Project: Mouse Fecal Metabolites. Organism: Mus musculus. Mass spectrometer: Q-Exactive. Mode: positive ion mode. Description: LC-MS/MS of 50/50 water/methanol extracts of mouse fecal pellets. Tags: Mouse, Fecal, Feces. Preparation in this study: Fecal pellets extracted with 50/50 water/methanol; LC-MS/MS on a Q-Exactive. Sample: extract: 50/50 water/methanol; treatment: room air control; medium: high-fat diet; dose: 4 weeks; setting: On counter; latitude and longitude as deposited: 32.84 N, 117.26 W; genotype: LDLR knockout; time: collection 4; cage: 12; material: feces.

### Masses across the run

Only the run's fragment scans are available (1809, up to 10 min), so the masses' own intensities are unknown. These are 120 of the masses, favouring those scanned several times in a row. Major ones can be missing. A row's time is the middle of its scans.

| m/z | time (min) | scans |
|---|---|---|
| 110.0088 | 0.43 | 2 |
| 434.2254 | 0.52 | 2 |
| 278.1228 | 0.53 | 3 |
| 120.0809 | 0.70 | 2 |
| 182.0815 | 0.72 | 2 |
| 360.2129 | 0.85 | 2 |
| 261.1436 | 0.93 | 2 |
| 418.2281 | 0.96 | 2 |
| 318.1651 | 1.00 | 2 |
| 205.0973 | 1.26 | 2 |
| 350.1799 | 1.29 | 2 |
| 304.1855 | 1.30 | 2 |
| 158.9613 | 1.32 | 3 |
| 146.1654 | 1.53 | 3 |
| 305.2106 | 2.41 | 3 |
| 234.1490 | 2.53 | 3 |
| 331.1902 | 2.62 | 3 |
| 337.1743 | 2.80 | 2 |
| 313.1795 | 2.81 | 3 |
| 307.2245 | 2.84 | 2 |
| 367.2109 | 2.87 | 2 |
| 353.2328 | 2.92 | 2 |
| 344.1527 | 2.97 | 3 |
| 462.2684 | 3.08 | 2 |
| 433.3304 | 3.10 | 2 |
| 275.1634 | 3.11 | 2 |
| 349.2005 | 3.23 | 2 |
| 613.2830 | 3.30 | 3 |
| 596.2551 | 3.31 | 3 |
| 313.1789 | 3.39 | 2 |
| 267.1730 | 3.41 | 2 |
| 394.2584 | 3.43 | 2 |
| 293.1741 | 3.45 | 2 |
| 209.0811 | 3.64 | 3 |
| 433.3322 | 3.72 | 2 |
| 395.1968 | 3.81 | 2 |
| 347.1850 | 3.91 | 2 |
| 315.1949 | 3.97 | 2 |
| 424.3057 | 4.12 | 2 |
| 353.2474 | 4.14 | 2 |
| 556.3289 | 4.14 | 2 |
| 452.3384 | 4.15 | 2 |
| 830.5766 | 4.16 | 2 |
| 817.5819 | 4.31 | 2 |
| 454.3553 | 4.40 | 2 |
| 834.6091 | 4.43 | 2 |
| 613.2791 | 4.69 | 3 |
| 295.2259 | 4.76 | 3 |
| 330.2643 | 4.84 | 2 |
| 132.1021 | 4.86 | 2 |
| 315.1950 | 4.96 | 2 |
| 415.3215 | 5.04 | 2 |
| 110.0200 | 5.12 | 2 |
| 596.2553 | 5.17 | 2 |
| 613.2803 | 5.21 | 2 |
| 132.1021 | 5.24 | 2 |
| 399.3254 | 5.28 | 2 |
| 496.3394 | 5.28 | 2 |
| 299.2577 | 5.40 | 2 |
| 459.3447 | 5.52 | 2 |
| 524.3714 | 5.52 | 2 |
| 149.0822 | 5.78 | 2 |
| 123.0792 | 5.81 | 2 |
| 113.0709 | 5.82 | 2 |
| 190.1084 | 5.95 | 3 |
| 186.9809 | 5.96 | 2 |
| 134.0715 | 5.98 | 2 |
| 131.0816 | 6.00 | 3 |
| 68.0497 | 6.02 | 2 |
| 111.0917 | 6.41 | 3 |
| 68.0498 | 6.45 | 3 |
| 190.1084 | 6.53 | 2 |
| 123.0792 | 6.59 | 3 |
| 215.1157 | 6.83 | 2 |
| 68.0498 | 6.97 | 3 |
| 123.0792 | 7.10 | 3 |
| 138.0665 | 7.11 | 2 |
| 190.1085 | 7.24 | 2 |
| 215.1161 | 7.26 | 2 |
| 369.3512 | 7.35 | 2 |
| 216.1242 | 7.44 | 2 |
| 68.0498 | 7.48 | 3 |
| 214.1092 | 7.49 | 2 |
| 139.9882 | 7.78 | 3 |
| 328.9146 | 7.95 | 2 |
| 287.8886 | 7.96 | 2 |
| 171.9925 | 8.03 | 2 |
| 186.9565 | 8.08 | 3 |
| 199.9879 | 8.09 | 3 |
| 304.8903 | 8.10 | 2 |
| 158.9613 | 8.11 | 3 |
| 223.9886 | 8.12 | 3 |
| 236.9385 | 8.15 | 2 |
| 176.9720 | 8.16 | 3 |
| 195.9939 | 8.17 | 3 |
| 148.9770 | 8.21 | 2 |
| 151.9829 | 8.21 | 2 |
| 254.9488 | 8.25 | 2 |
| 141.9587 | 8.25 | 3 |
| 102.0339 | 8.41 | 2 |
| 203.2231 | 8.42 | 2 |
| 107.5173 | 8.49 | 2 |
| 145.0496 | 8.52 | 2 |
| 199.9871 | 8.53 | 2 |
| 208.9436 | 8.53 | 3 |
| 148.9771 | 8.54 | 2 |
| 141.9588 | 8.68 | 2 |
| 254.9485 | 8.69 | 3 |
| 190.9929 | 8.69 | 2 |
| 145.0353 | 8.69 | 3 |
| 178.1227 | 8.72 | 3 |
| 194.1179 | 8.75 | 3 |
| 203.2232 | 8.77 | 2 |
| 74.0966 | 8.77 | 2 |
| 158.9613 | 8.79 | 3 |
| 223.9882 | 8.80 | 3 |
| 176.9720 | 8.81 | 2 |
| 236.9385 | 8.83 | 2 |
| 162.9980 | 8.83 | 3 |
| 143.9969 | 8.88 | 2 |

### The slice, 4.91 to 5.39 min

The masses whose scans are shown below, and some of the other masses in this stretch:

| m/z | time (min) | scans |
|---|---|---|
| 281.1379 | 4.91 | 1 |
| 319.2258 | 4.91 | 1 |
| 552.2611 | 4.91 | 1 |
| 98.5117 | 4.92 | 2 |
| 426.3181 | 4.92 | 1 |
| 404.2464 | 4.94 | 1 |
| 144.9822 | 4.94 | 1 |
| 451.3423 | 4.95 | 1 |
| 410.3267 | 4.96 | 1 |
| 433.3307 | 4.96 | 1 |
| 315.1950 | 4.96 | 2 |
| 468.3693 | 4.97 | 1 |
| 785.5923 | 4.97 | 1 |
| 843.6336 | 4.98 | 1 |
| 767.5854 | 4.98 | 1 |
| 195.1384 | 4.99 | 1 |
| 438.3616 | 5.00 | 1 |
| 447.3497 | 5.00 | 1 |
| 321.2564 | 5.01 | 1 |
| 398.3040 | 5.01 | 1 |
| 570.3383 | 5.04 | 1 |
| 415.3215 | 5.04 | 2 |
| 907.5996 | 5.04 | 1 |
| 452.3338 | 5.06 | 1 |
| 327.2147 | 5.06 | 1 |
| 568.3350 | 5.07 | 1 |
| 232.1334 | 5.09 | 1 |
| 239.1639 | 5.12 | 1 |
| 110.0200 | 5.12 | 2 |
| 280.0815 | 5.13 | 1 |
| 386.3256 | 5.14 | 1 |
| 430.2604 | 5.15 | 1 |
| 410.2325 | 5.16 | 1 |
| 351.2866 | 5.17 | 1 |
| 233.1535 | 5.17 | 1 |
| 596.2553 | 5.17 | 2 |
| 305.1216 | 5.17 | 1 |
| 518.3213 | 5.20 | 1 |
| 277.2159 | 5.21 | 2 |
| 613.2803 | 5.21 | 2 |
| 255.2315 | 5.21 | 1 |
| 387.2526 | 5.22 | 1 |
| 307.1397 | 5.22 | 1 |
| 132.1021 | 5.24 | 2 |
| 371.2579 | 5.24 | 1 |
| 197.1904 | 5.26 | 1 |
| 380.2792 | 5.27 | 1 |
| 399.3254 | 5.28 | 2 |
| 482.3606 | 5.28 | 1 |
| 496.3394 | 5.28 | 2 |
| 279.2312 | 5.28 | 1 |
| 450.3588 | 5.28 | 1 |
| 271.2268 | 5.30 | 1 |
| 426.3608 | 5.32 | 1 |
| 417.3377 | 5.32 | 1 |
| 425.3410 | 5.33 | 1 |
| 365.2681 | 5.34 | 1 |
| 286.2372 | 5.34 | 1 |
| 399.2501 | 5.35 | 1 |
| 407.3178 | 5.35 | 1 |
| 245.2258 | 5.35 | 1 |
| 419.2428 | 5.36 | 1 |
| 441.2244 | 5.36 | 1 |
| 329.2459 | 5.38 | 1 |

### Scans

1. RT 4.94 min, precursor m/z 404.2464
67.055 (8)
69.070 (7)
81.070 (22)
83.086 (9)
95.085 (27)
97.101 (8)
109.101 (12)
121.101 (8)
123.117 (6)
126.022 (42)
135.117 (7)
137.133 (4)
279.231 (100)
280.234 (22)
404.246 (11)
Tentatively the lipid FA 18:2;O amide of taurine (C20H37NO5S, [M+H]+).
Annotated peaks:
- 67.055 C5H7+
- 69.070 C5H9+
- 81.070 C6H9+
- 83.086 C6H11+
- 95.085 C7H11+
- 97.101 C7H13+
- 109.101 C8H13+
- 123.117 C9H15+
- 126.022 C2H8NO3S+
- 135.117 C10H15+
- 137.133 C10H17+
- 279.231 C18H31O2+
- 404.246 C20H38NO5S+ (precursor)

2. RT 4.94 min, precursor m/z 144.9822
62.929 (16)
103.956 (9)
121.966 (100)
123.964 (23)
Reads as inorganic or metal-containing ion.

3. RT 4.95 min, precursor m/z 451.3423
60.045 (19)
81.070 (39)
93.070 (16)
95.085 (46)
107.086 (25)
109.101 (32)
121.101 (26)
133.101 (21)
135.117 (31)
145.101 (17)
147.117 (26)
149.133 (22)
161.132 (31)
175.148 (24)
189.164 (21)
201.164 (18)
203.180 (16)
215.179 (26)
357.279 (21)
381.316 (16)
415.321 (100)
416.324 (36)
C27H47O5+; most likely C27H46O5 as [M+H]+. No structure assigned.
Chance of each structure for C27H46O5 [M+H]+:
- 6% 3alpha,7alpha,24-trihydroxy-5beta-cholestan-26-oic acid, CC(CCC(O)C(C)C(=O)O)C1CCC2C3C(O)CC4CC(O)CCC4(C)C3CCC12C
- 5% CC(CCC(O)C(C)C(=O)O)C1CCC2C3CC(O)C4CC(O)CCC4(C)C3CCC12C
- 4% CC(CCCC(CO)C(=O)O)C1CCC2C3C(O)CC4CC(O)CCC4(C)C3CCC12C (in silico)
- 85% not listed
Annotated peaks:
- 81.070 C6H9+
- 93.070 C7H9+
- 95.085 C7H11+
- 107.086 C8H11+
- 109.101 C8H13+
- 133.101 C10H13+
- 135.117 C10H15+
- 145.101 C11H13+
- 147.117 C11H15+
- 149.133 C11H17+
- 161.132 C12H17+
- 175.148 C13H19+
- 189.164 C14H21+
- 201.164 C15H21+
- 203.180 C15H23+
- 215.179 C16H23+
- 357.279 C24H37O2+
- 415.321 C27H43O3+ loss of 2 H2O

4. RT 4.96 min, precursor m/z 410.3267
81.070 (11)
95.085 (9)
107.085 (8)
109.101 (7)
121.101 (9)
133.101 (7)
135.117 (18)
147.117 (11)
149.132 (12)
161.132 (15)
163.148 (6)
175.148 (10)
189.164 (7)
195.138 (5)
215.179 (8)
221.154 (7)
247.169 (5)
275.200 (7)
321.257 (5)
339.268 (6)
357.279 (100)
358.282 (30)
[M+NH4]+ of C24H40O4; probably Deoxycholic acid, CC(CCC(=O)O)C1CCC2C3CCC4CC(O)CCC4(C)C3CC(O)C12C or a near isomer. Likely class: Steroids and steroid derivatives.
Chance of each structure for C24H40O4 [M+NH4]+:
- 41% Deoxycholic acid, CC(CCC(=O)O)C1CCC2C3CCC4CC(O)CCC4(C)C3CC(O)C12C
- 8% Hyodeoxycholic acid, CC(CCC(=O)O)C1CCC2C3CC(O)C4CC(O)CCC4(C)C3CCC12C
- 8% ChenoDeoxyCholic acid, CC(CCC(=O)O)C1CCC2C3C(O)CC4CC(O)CCC4(C)C3CCC12C
- 4% CC(CCC(=O)O)C1CCC2C3CCC4CC(O)CCC4(C)C3C(O)CC12C
- 4% 11beta,12beta-Dihydroxy-5beta-cholan-24-oic Acid, CC(CCC(=O)O)C1CCC2C3CCC4CCCCC4(C)C3C(O)C(O)C12C
- 35% not listed
Annotated peaks:
- 81.070 C6H9+
- 95.085 C7H11+
- 107.085 C8H11+
- 109.101 C8H13+
- 133.101 C10H13+
- 135.117 C10H15+
- 147.117 C11H15+
- 149.132 C11H17+
- 161.132 C12H17+
- 163.148 C12H19+
- 175.148 C13H19+
- 189.164 C14H21+
- 195.138 C12H19O2+
- 215.179 C16H23+
- 221.154 C14H21O2+
- 321.257 C24H33+
- 339.268 C24H35O+
- 357.279 C24H37O2+ loss of 2 H2O + NH3

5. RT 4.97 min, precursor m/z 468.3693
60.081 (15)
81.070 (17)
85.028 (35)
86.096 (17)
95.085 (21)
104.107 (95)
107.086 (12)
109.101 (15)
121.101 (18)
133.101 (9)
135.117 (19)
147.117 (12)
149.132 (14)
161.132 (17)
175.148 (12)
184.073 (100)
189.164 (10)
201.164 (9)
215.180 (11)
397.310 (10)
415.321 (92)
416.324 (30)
Elutes with scan 3, and the two masses fit one molecule, C27H46O5, as [M+H]+ there and [M+NH4]+ here. From this scan alone: Low-mass fragments fit 161.132 C12H17+, 149.132 C11H17+, 147.117 C11H15+, 135.117 C10H15+, 133.101 C10H13+, 109.101 C8H13+, 107.086 C8H11+, 104.107 C5H14NO+, 95.085 C7H11+, 86.096 C5H12N+, 85.028 C4H5O2+, 81.070 C6H9+, 60.081 C3H10N+. Commonly read as 104.107 (choline), 85.028 (the acylcarnitine marker), though other structures fit. Formula: undetermined. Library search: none.

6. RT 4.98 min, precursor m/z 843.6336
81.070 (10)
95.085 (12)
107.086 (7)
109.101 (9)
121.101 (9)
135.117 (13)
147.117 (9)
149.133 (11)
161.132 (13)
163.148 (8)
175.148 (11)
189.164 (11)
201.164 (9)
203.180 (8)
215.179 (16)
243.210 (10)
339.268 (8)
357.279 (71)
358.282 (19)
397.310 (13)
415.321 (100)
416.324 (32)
Low-mass fragments fit 163.148 C12H19+, 161.132 C12H17+, 149.133 C11H17+, 147.117 C11H15+, 135.117 C10H15+, 109.101 C8H13+, 107.086 C8H11+, 95.085 C7H11+, 81.070 C6H9+. Formula: undetermined. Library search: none.

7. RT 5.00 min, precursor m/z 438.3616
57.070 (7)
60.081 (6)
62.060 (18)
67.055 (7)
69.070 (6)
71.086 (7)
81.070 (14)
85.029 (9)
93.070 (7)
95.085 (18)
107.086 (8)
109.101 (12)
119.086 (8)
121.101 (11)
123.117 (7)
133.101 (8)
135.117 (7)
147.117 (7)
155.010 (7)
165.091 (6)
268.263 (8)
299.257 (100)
Low-mass fragments fit 147.117 C11H15+, 135.117 C10H15+, 133.101 C10H13+, 123.117 C9H15+, 119.086 C9H11+, 109.101 C8H13+, 107.086 C8H11+, 95.085 C7H11+, 93.070 C7H9+, 85.029 C4H5O2+, 81.070 C6H9+, 71.086 C5H11+, 69.070 C5H9+, 67.055 C5H7+, 62.060 C2H8NO+, 60.081 C3H10N+, 57.070 C4H9+. Formula: undetermined. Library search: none.

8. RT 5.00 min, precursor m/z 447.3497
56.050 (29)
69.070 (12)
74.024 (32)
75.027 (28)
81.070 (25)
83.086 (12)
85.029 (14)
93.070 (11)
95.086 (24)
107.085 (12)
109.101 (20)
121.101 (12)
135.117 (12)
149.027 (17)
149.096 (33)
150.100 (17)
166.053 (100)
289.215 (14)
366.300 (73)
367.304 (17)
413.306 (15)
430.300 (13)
Ion formula probably C28H47O4+. This scan alone may not settle the call. Much of the strong signal is not assigned to this ion.

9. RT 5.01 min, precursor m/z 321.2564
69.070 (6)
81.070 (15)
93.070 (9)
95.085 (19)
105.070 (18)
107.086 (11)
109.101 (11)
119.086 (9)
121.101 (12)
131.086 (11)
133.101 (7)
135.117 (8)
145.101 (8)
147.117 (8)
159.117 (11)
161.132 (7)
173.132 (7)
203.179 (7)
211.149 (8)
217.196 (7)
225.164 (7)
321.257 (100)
Ion formula probably C24H33+.
Annotated peaks:
- 69.070 C5H9+
- 81.070 C6H9+
- 93.070 C7H9+
- 95.085 C7H11+
- 105.070 C8H9+
- 107.086 C8H11+
- 109.101 C8H13+
- 119.086 C9H11+
- 131.086 C10H11+
- 133.101 C10H13+
- 135.117 C10H15+
- 145.101 C11H13+
- 147.117 C11H15+
- 159.117 C12H15+
- 161.132 C12H17+
- 173.132 C13H17+
- 203.179 C15H23+
- 211.149 C16H19+
- 217.196 C16H25+
- 225.164 C17H21+ loss of C7H12
- 321.257 C24H33+ (precursor)

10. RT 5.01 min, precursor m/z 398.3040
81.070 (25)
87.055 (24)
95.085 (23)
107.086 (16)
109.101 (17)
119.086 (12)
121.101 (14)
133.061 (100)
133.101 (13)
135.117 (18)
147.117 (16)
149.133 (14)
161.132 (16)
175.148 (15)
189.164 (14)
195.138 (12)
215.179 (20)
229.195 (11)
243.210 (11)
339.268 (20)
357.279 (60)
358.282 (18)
Ion formula probably C26H40NO2+.
Chance of each structure for C26H43NO4 [M+H-2H2O]+:
- 10% CC(=O)NC1CC2CC(O)CCC2(C)C2CCC3(C)C(C(C)CCC(=O)O)CCC3C12
- 7% CC(=O)NC1CCC2(C)C(C1)CC(O)C1C2CCC2(C)C(C(C)CCC(=O)O)CCC12 (in silico)
- 83% not listed
Annotated peaks:
- 81.070 C6H9+
- 95.085 C7H11+
- 107.086 C8H11+
- 109.101 C8H13+
- 119.086 C9H11+
- 133.101 C10H13+
- 135.117 C10H15+
- 147.117 C11H15+
- 149.133 C11H17+
- 161.132 C12H17+
- 175.148 C13H19+
- 189.164 C14H21+
- 195.138 C12H19O2+
- 215.179 C16H23+
- 229.195 C17H25+
- 243.210 C18H27+
- 339.268 C24H35O+ loss of C2H5NO
- 357.279 C24H37O2+ loss of C2H3N

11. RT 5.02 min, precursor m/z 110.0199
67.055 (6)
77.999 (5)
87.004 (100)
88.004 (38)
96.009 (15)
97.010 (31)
Reads as inorganic or metal-containing ion. This scan alone may not settle the call.

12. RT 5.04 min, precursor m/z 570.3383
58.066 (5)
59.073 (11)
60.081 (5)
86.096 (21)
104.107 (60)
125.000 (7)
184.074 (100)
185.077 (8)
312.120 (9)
Low-mass fragments fit 104.107 C5H14NO+, 86.096 C5H12N+, 58.066 C3H8N+. Commonly read as 104.107 (choline), though other structures fit. Formula: undetermined. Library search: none.

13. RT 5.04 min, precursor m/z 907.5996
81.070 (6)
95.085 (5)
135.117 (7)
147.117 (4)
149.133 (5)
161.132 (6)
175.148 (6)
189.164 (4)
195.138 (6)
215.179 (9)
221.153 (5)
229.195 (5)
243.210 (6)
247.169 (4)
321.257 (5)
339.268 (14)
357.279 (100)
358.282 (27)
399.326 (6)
Low-mass fragments fit 161.132 C12H17+, 135.117 C10H15+, 81.070 C6H9+. Formula: undetermined. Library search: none.

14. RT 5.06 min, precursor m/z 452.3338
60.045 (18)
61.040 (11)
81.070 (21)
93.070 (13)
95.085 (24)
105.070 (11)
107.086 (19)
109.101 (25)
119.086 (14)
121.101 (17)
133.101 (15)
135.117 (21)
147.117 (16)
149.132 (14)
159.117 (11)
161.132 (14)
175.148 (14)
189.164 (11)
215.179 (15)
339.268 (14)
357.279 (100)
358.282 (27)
C26H46NO5+; most likely C26H42O5 as [M+NH4]+. No structure assigned. This scan alone may not settle the call.
Chance of each structure for C26H42O5 [M+NH4]+:
- 8% CC(=O)OC1CC2CC(O)CCC2(C)C2CCC3(C)C(C(C)CCC(=O)O)CCC3C12
- 7% CC(=O)OC1CCC2(C)C(CCC3C2CC(O)C2(C)C(C(C)CCC(=O)O)CCC32)C1
- 6% CC(=O)OC1CCC2(C)C(C1)CC(O)C1C2CCC2(C)C(C(C)CCC(=O)O)CCC12
- 4% CC(=O)OC1CC2C(CCC3CC(O)CCC32C)C2CCC(C(C)CCC(=O)O)C12C
- 75% not listed
Annotated peaks:
- 81.070 C6H9+
- 93.070 C7H9+
- 95.085 C7H11+
- 105.070 C8H9+
- 107.086 C8H11+
- 109.101 C8H13+
- 119.086 C9H11+
- 133.101 C10H13+
- 135.117 C10H15+
- 147.117 C11H15+
- 149.132 C11H17+
- 159.117 C12H15+
- 161.132 C12H17+
- 175.148 C13H19+
- 189.164 C14H21+
- 215.179 C16H23+
- 339.268 C24H35O+
- 357.279 C24H37O2+

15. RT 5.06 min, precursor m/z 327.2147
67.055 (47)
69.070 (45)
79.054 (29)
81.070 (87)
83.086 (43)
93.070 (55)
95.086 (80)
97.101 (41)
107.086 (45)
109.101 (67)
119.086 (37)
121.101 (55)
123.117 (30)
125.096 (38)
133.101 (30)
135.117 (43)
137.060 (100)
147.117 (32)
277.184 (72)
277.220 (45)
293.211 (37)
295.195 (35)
C18H31O5+; most likely C18H30O5 as [M+H]+. No structure assigned.
Annotated peaks:
- 67.055 C5H7+
- 69.070 C5H9+
- 79.054 C6H7+
- 81.070 C6H9+
- 83.086 C6H11+
- 93.070 C7H9+
- 95.086 C7H11+
- 97.101 C7H13+
- 107.086 C8H11+
- 109.101 C8H13+
- 119.086 C9H11+
- 123.117 C9H15+
- 125.096 C8H13O+
- 133.101 C10H13+
- 135.117 C10H15+
- 137.060 C8H9O2+
- 147.117 C11H15+

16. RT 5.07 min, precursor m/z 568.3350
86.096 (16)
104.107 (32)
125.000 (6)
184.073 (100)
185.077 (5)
Tentatively the lipid LPC 22:6 (C30H50NO7P, [M+H]+).
Annotated peaks:
- 86.096 C5H12N+
- 104.107 C5H14NO+
- 125.000 C2H6O4P+
- 184.073 C5H15NO4P+

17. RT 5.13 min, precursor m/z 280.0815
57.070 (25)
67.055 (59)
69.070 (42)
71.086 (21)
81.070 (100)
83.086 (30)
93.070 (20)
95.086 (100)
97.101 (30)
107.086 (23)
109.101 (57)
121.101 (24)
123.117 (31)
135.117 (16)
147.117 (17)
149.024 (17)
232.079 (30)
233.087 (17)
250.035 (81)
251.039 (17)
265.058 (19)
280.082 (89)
Tentative formulas, best first: C13H14NO6+, score 0.71; C14H18NOS2+, score 0.13. The first would be C13H13NO6 as [M+H]+. Assuming C13H14NO6+: peaks explained: 250.035 C11H8NO6+, 149.024 C8H5O3+, 107.086 C8H11+, 95.086 C7H11+, 93.070 C7H9+, 81.070 C6H9+, 69.070 C5H9+, 67.055 C5H7+, 57.070 C4H9+. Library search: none.

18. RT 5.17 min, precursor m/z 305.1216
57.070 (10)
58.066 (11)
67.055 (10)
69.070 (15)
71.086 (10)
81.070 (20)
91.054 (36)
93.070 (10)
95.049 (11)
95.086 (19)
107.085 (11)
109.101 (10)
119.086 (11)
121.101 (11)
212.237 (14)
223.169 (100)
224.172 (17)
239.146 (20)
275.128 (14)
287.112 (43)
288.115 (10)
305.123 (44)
Mass differences fit H2O to 287.112. Low-mass fragments fit 119.086 C9H11+, 109.101 C8H13+, 107.085 C8H11+, 95.086 C7H11+, 93.070 C7H9+, 91.054 C7H7+, 81.070 C6H9+, 71.086 C5H11+, 69.070 C5H9+, 67.055 C5H7+, 58.066 C3H8N+, 57.070 C4H9+. Commonly read as 91.054 (benzyl or tropylium), though other structures fit. Formula: undetermined. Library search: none.

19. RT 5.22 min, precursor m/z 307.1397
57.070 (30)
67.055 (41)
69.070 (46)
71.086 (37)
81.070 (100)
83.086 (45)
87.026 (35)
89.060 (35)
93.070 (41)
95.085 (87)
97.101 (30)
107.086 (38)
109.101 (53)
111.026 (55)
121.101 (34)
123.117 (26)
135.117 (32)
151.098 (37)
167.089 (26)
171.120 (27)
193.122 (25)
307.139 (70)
Ion formula probably C13H23O8+. The call may need more than this one scan.
Annotated peaks:
- 57.070 C4H9+
- 67.055 C5H7+
- 69.070 C5H9+
- 71.086 C5H11+
- 81.070 C6H9+
- 83.086 C6H11+
- 89.060 C4H9O2+
- 93.070 C7H9+
- 95.085 C7H11+
- 97.101 C7H13+
- 107.086 C8H11+
- 109.101 C8H13+
- 123.117 C9H15+
- 135.117 C10H15+
- 193.122 C12H17O2+
- 307.139 C13H23O8+ (precursor)

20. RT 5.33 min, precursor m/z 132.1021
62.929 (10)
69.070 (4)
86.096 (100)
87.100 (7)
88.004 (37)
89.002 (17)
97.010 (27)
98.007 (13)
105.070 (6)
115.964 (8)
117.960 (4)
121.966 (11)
C6H14NO2+; most likely C6H13NO2 as [M+H]+. No structure assigned. Much of the strong signal is not assigned to this ion.

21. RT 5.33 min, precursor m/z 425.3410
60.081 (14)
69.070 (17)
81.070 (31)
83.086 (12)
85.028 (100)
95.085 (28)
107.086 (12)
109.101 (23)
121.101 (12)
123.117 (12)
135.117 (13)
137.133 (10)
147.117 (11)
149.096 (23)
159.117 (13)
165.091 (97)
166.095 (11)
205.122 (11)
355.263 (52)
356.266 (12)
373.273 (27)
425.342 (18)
Tentatively alpha-Tocotrienol, CC(C)=CCCC(C)=CCCC(C)=CCCC1(C)CCc2c(C)c(O)c(C)c(C)c2O1 or a related isomer (C29H44O2, [M+H]+).
Chance of each structure for C29H44O2 [M+H]+:
- 42% alpha-Tocotrienol, CC(C)=CCCC(C)=CCCC(C)=CCCC1(C)CCc2c(C)c(O)c(C)c(C)c2O1
- 6% C=C(CCC=C(C)CCC=C(C)CCC=C(C)C)CCc1c(C)c(O)c(C)c(C)c1O
- 4% C=CC(=C(C)CCC=C(C)CCCC(C)C)C1(C)CCc2c(C)c(O)c(C)c(C)c2O1
- 48% not listed
Annotated peaks:
- 69.070 C5H9+
- 81.070 C6H9+
- 83.086 C6H11+
- 85.028 C4H5O2+
- 95.085 C7H11+
- 107.086 C8H11+
- 109.101 C8H13+
- 123.117 C9H15+
- 135.117 C10H15+
- 137.133 C10H17+
- 147.117 C11H15+
- 149.096 C10H13O+
- 159.117 C12H15+
- 165.091 C10H13O2+
- 205.122 C13H17O2+
- 355.263 C24H35O2+ loss of C5H10
- 425.342 C29H45O2+ (precursor)

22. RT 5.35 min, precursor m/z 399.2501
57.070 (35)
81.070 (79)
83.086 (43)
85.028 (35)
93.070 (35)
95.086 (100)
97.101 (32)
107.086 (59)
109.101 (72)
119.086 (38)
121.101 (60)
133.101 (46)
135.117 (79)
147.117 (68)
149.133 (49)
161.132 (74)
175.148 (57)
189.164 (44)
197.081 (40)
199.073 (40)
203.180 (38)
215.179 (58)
Tentatively Tri(butoxyethyl)phosphate, CCCCOCCOP(=O)(OCCOCCCC)OCCOCCCC (C18H39O7P, [M+H]+). This scan alone may not settle the call.
Chance of each structure for C18H39O7P [M+H]+:
- 52% Tri(butoxyethyl)phosphate, CCCCOCCOP(=O)(OCCOCCCC)OCCOCCCC
- 3% tris[2-(2-methylpropoxy)ethyl] phosphate, CC(C)COCCOP(=O)(OCCOCC(C)C)OCCOCC(C)C
- 45% not listed
Annotated peaks:
- 57.070 C4H9+
- 81.070 C6H9+
- 83.086 C6H11+
- 85.028 C4H5O2+
- 93.070 C7H9+
- 95.086 C7H11+
- 97.101 C7H13+
- 107.086 C8H11+
- 109.101 C8H13+
- 119.086 C9H11+
- 133.101 C10H13+
- 135.117 C10H15+
- 147.117 C11H15+
- 149.133 C11H17+
- 161.132 C12H17+
- 175.148 C13H19+
- 189.164 C14H21+
- 197.081 C10H13O4+
- 199.073 C6H16O5P+
- 203.180 C15H23+
- 215.179 C16H23+

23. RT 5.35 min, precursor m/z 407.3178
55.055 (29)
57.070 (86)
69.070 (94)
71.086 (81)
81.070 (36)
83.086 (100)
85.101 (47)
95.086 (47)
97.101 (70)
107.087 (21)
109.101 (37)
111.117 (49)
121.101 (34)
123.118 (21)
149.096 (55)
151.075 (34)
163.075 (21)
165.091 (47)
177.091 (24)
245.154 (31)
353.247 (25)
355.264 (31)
Low-mass fragments fit 111.117 C8H15+, 109.101 C8H13+, 107.087 C8H11+, 97.101 C7H13+, 95.086 C7H11+, 85.101 C6H13+, 83.086 C6H11+, 81.070 C6H9+, 71.086 C5H11+, 69.070 C5H9+, 57.070 C4H9+, 55.055 C4H7+. Formula: undetermined. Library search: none.

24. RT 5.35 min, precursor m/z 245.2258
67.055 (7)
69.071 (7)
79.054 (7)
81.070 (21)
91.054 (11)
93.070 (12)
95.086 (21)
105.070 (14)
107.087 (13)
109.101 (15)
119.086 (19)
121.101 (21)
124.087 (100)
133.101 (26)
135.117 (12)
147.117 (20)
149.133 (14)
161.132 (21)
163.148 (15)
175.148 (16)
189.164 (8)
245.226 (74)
Composition C18H29+; not identified further.
Chance of each structure for C18H30O [M+H-H2O]+:
- 5% octadeca-7,9,12,15-tetraen-6-ol, CCC=CCC=CCC=CC=CC(O)CCCCC
- 95% not listed
Annotated peaks:
- 67.055 C5H7+
- 69.071 C5H9+
- 79.054 C6H7+
- 81.070 C6H9+
- 91.054 C7H7+
- 93.070 C7H9+
- 95.086 C7H11+
- 105.070 C8H9+
- 109.101 C8H13+
- 119.086 C9H11+
- 133.101 C10H13+
- 135.117 C10H15+
- 147.117 C11H15+ loss of C7H14
- 149.133 C11H17+ loss of C7H12
- 161.132 C12H17+ loss of C6H12
- 163.148 C12H19+ loss of C6H10
- 175.148 C13H19+ loss of C5H10
- 189.164 C14H21+ loss of C4H8
- 245.226 C18H29+ (precursor)

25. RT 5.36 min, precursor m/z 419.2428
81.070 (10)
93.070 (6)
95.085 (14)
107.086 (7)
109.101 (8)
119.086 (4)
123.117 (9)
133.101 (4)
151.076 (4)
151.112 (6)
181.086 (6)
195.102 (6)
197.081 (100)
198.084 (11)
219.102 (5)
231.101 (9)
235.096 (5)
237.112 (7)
C24H35O6+; most likely C24H34O6 as [M+H]+. No structure assigned. Likely class: Prenol lipids.
Chance of each structure for C24H34O6 [M+H]+:
- 11% COC1=C(OC)C(=O)C(CC=C(C)CCC=C(C)CCCC(C)C(=O)O)=C(C)C1=O (in silico)
- 89% not listed
Annotated peaks:
- 81.070 C6H9+
- 93.070 C7H9+
- 95.085 C7H11+
- 107.086 C8H11+
- 109.101 C8H13+
- 119.086 C9H11+
- 123.117 C9H15+
- 133.101 C10H13+
- 151.076 C9H11O2+
- 151.112 C10H15O+
- 181.086 C10H13O3+
- 195.102 C11H15O3+
- 197.081 C10H13O4+
- 219.102 C13H15O3+
- 231.101 C14H15O3+
- 235.096 C13H15O4+
- 237.112 C13H17O4+

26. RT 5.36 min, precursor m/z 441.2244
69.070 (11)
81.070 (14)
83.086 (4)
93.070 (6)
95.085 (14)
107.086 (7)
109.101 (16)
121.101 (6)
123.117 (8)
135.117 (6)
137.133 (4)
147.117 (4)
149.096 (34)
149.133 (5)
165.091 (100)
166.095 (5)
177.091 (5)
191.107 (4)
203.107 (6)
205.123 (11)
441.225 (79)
Comes out with scan 25, and the two masses fit one molecule, C24H34O6, as [M+H]+ there and [M+Na]+ here. The ion is then C24H34NaO6+.
Annotated peaks:
- 69.070 C5H9+
- 81.070 C6H9+
- 83.086 C6H11+
- 93.070 C7H9+
- 95.085 C7H11+
- 107.086 C8H11+
- 109.101 C8H13+
- 123.117 C9H15+
- 135.117 C10H15+
- 137.133 C10H17+
- 147.117 C11H15+
- 149.096 C10H13O+
- 149.133 C11H17+
- 165.091 C10H13O2+
- 177.091 C11H13O2+
- 191.107 C12H15O2+
- 203.107 C13H15O2+
- 205.123 C13H17O2+
- 441.225 C24H34NaO6+ (precursor)

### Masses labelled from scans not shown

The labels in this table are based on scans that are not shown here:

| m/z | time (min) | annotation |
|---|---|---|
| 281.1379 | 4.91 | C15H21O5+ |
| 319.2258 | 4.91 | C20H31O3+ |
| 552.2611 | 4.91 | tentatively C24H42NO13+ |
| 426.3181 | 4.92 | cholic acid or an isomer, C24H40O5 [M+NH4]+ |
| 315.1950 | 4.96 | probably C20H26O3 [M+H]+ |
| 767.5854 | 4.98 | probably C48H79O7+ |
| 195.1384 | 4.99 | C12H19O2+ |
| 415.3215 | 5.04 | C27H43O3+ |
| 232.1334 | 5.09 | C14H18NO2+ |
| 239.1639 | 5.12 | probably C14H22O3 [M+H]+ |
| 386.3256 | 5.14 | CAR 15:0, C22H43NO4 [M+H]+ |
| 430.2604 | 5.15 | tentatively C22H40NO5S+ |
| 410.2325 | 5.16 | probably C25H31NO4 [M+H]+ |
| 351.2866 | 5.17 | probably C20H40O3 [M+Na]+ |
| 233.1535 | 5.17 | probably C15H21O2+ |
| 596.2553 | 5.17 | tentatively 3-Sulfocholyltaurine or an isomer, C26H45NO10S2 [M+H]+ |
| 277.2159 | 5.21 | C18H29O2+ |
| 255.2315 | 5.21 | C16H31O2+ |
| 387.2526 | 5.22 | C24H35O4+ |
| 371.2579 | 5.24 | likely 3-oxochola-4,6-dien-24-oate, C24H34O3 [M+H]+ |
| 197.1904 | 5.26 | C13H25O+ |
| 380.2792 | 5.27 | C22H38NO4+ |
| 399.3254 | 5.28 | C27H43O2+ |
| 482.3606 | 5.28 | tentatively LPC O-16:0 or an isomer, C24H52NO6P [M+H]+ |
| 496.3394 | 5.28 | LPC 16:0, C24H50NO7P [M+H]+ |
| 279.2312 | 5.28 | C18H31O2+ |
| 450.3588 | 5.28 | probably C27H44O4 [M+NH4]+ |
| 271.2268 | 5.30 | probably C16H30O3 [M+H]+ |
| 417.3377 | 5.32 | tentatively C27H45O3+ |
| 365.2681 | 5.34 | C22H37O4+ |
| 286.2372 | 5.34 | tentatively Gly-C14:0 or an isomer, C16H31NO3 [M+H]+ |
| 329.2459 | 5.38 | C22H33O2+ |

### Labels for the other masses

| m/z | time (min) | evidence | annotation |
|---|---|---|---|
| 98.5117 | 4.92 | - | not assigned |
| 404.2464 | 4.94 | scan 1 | tentatively FA 18:2;O amide of taurine, C20H37NO5S [M+H]+ |
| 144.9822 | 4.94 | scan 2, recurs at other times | probably an inorganic or metal-containing ion (perhaps background, or a peak's tail) |
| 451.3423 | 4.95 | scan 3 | probably C27H46O5 [M+H]+ |
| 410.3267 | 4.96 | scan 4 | likely Deoxycholic acid or an isomer, C24H40O4 [M+NH4]+ |
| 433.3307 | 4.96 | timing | probably [M+H-H2O]+ of the molecule that gives 451.3423 (C27H46O5) |
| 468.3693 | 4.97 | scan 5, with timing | probably [M+NH4]+ of the molecule that gives 451.3423 (C27H46O5) |
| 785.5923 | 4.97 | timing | probably [2M+H]+ of the molecule that gives 410.3267 (likely Deoxycholic acid or an isomer) |
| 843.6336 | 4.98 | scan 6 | not assigned |
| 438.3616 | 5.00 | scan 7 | not assigned |
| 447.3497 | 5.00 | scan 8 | tentatively C28H47O4+ (the spectrum may be mixed) |
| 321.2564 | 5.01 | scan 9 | tentatively C24H33+ |
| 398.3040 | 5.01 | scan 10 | tentatively C26H40NO2+ |
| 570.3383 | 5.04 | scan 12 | not assigned |
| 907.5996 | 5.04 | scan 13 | not assigned |
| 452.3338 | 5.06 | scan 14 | probably C26H42O5 [M+NH4]+ |
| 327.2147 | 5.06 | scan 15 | probably C18H30O5 [M+H]+ |
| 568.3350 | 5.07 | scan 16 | tentatively LPC 22:6, C30H50NO7P [M+H]+ |
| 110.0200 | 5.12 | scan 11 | probably an inorganic or metal-containing ion |
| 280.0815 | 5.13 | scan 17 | not assigned |
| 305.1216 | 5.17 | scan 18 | not assigned |
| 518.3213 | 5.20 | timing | probably [M+Na]+ of the molecule that gives 496.3394 (LPC 16:0) |
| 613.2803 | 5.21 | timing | probably [M+NH4]+ of the molecule that gives 596.2553 (tentatively 3-Sulfocholyltaurine or an isomer) |
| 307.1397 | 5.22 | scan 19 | tentatively C13H23O8+ |
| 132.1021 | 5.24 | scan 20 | probably C6H13NO2 [M+H]+ (the spectrum may be mixed) |
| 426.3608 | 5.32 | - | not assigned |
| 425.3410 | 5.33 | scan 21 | tentatively alpha-Tocotrienol or an isomer, C29H44O2 [M+H]+ |
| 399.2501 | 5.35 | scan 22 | tentatively Tri(butoxyethyl)phosphate, C18H39O7P [M+H]+, usually a lab contaminant |
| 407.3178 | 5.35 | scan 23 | not assigned |
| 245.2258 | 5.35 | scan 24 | C18H29+ |
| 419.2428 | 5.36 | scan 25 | probably C24H34O6 [M+H]+ |
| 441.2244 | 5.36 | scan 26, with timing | probably [M+Na]+ of the molecule that gives 419.2428 (C24H34O6) |

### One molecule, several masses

- At 4.95 min, 3 masses probably come from one molecule, C27H46O5: 451.3423 [M+H]+, 468.3693 [M+NH4]+ and 433.3307 [M+H-H2O]+.
- At 4.96 min, 2 masses probably come from one molecule, likely Deoxycholic acid or an isomer (C24H40O4): 410.3267 [M+NH4]+ and 785.5923 [2M+H]+.
- At 5.17 min, 2 masses probably come from one molecule, tentatively 3-Sulfocholyltaurine or an isomer (C26H45NO10S2): 596.2553 [M+H]+ and 613.2803 [M+NH4]+.
- At 5.28 min, 2 masses probably come from one molecule, LPC 16:0 (C24H50NO7P): 496.3394 [M+H]+ and 518.3213 [M+Na]+.
- At 5.36 min, 2 masses probably come from one molecule, C24H34O6: 419.2428 [M+H]+ and 441.2244 [M+Na]+.